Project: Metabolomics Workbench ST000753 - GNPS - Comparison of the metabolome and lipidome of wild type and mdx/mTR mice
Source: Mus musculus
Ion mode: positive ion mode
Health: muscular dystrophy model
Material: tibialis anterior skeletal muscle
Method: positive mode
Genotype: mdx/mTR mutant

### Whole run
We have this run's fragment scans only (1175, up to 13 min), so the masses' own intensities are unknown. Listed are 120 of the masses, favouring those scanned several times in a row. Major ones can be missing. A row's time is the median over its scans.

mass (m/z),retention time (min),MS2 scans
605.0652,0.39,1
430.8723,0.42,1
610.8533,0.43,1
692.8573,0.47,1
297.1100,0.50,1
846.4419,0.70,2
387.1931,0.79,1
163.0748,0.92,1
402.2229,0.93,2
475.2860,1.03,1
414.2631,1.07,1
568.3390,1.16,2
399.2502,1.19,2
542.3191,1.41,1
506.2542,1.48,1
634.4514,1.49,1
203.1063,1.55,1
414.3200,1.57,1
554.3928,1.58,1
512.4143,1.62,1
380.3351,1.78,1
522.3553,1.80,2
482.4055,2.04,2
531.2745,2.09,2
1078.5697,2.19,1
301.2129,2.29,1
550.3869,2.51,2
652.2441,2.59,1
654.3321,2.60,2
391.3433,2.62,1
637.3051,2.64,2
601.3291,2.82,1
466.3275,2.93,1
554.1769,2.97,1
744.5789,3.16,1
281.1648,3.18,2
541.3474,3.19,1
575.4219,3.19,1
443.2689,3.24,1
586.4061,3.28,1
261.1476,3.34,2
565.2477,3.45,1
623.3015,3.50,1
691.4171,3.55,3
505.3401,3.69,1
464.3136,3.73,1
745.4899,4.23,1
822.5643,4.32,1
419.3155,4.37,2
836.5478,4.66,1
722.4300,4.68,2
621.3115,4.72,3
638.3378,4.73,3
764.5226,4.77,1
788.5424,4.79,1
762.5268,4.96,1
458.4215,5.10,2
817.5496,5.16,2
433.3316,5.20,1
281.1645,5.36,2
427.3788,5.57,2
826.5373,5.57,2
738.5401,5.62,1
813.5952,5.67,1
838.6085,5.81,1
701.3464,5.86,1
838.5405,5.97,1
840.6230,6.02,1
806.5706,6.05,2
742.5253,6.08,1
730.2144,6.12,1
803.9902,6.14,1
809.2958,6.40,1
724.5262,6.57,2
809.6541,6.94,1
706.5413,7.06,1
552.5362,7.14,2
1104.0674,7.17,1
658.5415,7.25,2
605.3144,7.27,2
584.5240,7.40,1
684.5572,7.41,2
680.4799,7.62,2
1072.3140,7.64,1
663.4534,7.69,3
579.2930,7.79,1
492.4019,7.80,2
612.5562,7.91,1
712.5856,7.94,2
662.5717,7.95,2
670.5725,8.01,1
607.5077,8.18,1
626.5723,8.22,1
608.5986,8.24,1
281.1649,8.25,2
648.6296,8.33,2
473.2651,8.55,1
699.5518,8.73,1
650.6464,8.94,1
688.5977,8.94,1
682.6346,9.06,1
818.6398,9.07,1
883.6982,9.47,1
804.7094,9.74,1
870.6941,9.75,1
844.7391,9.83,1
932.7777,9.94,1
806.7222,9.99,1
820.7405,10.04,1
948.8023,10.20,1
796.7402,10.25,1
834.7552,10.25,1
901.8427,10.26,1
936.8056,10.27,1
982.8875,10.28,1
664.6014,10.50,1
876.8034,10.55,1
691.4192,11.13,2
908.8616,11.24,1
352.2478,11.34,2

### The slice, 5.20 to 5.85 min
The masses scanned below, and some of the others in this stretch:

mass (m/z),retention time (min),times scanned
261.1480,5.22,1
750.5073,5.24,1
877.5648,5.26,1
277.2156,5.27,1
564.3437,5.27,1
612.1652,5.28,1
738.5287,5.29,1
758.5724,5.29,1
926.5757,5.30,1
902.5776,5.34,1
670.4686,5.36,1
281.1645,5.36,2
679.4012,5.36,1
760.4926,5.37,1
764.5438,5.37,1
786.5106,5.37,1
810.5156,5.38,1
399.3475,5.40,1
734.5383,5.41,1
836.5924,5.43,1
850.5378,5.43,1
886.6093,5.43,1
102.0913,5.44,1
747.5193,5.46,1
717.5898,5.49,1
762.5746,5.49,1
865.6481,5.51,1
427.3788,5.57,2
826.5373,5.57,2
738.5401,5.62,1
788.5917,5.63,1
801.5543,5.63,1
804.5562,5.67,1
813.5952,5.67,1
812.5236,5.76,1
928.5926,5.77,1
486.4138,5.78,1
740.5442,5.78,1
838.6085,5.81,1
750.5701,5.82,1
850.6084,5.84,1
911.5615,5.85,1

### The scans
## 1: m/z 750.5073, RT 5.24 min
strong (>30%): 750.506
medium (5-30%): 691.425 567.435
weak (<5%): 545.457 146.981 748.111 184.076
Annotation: The ion is C40H74NNaO8P+.

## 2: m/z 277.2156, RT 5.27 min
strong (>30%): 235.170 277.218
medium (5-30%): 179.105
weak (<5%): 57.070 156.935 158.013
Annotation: C18H29O2+; most likely C18H28O2 as [M+H]+. No structure assigned. Estimated probability 0.97.
Fragment ions: 235.170 = C15H23O2+ (loss of C3H6); 277.218 = C18H29O2+ precursor

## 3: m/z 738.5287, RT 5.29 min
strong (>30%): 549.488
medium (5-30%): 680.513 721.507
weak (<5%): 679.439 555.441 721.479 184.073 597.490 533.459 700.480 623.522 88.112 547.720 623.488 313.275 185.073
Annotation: phosphatidylglycerol (or its isomer BMP); PG 32:1; C38H73O10P; [M+NH4]+.
Fragment ions: 549.488 = C35H65O4+; 721.507 = C38H74O10P+ (loss of NH3)

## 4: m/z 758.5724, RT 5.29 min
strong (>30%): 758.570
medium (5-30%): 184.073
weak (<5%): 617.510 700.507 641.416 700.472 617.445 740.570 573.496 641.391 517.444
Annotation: PC 34:2, C42H80NO8P, [M+H]+; phosphatidylcholine by its class-specific fragments.
Fragment ions: 184.073 = C5H15NO4P+; 617.510 = C39H70O3P+; 700.507 = C39H73O8P+•; 758.570 = C42H81NO8P+ precursor

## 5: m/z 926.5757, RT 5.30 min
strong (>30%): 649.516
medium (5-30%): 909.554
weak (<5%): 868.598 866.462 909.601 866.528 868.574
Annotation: Level 3: PI 40:7 | C49H81O13P | [M+NH4]+.
Fragment ions: 909.554 = C49H82O13P+ (loss of NH3)

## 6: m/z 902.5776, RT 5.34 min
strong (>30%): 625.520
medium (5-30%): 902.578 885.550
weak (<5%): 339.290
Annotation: C47H85NO13P+; most likely C47H81O13P as [M+NH4]+. No structure assigned. Estimated probability 1.00. Class: Glycerophospholipids.
Fragment ions: 339.290 = C21H39O3+; 885.550 = C47H82O13P+ (loss of NH3); 902.578 = C47H85NO13P+ precursor

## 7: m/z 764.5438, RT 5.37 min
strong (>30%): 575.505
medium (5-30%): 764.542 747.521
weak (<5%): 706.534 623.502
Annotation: C40H79NO10P+; most likely C40H75O10P as [M+NH4]+. No structure assigned. Estimated probability 0.94.
Fragment ions: 575.505 = C37H67O4+; 747.521 = C40H76O10P+ (loss of NH3); 764.542 = C40H79NO10P+ precursor

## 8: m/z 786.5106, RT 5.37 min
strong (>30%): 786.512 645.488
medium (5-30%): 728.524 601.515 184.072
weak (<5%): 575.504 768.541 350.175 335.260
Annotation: The ion is best explained as C45H73NO8P+.
Fragment ions: 184.072 = C5H15NO4P+; 645.488 = C43H65O4+ (loss of C2H8NO4P); 786.512 = C45H73NO8P+ precursor

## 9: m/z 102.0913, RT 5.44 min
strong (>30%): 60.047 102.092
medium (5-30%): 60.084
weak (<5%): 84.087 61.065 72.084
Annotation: Best ion formula, uncertain: C5H12NO+.

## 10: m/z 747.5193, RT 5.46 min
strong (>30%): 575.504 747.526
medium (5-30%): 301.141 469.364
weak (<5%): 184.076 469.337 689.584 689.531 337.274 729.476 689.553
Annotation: C40H76O10P+; most likely C40H75O10P as [M+H]+. No structure assigned. Estimated probability 0.99.
Fragment ions: 301.141 = C11H26O7P+; 469.364 = C24H54O6P+; 575.504 = C37H67O4+ (loss of C3H9O6P); 747.526 = C40H76O10P+ precursor

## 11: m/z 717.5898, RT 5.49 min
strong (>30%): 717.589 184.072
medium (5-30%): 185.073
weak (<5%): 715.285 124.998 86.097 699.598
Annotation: Lipid: SM 35:1;O2 (C40H81N2O6P, [M+H]+).

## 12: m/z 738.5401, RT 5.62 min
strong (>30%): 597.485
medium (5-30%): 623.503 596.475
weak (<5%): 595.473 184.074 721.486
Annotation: Best ion formula, uncertain: C42H77NO7P+. Estimated probability 0.80.

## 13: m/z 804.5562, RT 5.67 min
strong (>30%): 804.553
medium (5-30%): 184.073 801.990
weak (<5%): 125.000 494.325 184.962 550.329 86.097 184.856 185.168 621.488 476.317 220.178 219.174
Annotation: Lipid: PC 38:7 (C46H78NO8P, [M+H]+).
Fragment ions: 86.097 = C5H12N+; 125.000 = C2H6O4P+; 184.073 = C5H15NO4P+; 550.329 = C30H49NO6P+; 804.553 = C46H79NO8P+ precursor

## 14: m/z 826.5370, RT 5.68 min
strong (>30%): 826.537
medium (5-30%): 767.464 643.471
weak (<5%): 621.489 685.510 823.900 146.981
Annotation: C46H78NNaO8P+; most likely C46H78NO8P as [M+Na]+. No structure assigned. Estimated probability 0.97. Class: Glycerophospholipids.
Fragment ions: 767.464 = C43H69NaO8P+ (loss of C3H9N); 826.537 = C46H78NNaO8P+ precursor

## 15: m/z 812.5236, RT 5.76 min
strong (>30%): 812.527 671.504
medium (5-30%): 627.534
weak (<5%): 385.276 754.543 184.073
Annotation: [M+H]+ of PE 42:10, C47H74NO8P (rule-based lipid annotation). Sum composition; the individual chains are not resolved.
Fragment ions: 385.276 = C25H37O3+; 627.534 = C41H71O4+ (loss of C6H4NO4P); 671.504 = C45H67O4+ (loss of C2H8NO4P); 812.527 = C47H75NO8P+ precursor

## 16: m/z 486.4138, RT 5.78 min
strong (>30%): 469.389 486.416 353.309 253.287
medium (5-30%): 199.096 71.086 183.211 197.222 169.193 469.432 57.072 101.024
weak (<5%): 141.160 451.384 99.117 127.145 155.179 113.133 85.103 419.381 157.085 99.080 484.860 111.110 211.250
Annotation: The ion is C28H56NO5+. Estimated probability 0.98.
Fragment ions: 71.086 = C5H11+; 99.117 = C7H15+; 101.024 = C4H5O3+; 183.211 = C13H27+; 199.096 = C10H15O4+; 353.309 = C25H39N+•; 469.389 = C28H53O5+ (loss of NH3); 486.416 = C28H56NO5+ precursor

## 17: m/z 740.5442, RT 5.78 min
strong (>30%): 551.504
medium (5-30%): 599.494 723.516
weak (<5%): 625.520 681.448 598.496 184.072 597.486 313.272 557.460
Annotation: Level 3: PG 32:0 | C38H75O10P | [M+NH4]+. Sum composition; the individual chains are not resolved.
Fragment ions: 551.504 = C35H67O4+; 723.516 = C38H76O10P+ (loss of NH3)

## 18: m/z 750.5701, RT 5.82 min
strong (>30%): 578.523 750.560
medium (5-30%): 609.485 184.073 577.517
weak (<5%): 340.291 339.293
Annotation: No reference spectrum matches. Ranked ion formulas (unconfirmed): C40H81NO9P+, score 0.14.

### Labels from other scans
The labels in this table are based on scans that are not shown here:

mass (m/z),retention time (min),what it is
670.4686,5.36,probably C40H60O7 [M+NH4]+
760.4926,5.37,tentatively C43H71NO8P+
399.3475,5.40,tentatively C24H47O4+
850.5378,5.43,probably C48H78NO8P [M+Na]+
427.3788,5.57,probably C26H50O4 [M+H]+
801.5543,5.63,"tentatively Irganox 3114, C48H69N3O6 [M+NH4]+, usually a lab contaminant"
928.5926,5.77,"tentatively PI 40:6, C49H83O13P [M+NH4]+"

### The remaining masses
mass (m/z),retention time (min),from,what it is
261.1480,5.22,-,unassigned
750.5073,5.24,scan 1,probably C40H74NNaO8P+
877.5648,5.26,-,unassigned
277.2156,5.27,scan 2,probably C18H28O2 [M+H]+
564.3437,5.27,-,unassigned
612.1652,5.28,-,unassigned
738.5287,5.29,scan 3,"PG 32:1 or its isomer BMP, C38H73O10P [M+NH4]+"
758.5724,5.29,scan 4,"PC 34:2, C42H80NO8P [M+H]+"
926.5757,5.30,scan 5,"PI 40:7, C49H81O13P [M+NH4]+"
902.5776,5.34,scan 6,probably C47H81O13P [M+NH4]+
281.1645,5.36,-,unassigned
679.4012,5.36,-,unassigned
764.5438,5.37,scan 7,probably C40H75O10P [M+NH4]+
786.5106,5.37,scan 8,C45H73NO8P+
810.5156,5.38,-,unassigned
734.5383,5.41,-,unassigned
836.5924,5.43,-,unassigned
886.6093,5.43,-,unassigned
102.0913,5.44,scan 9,tentatively C5H12NO+
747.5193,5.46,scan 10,probably C40H75O10P [M+H]+
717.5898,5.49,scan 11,"SM 35:1;O2, C40H81N2O6P [M+H]+"
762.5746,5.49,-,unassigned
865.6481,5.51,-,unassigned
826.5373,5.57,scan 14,probably C46H78NO8P [M+Na]+
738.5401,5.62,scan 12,tentatively C42H77NO7P+
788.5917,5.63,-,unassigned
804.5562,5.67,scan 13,"PC 38:7, C46H78NO8P [M+H]+"
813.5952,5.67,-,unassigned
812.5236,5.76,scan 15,"PE 42:10, C47H74NO8P [M+H]+"
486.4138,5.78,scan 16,C28H56NO5+
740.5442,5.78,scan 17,"PG 32:0 or its isomer BMP, C38H75O10P [M+NH4]+"
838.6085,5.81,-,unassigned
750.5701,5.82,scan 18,unassigned
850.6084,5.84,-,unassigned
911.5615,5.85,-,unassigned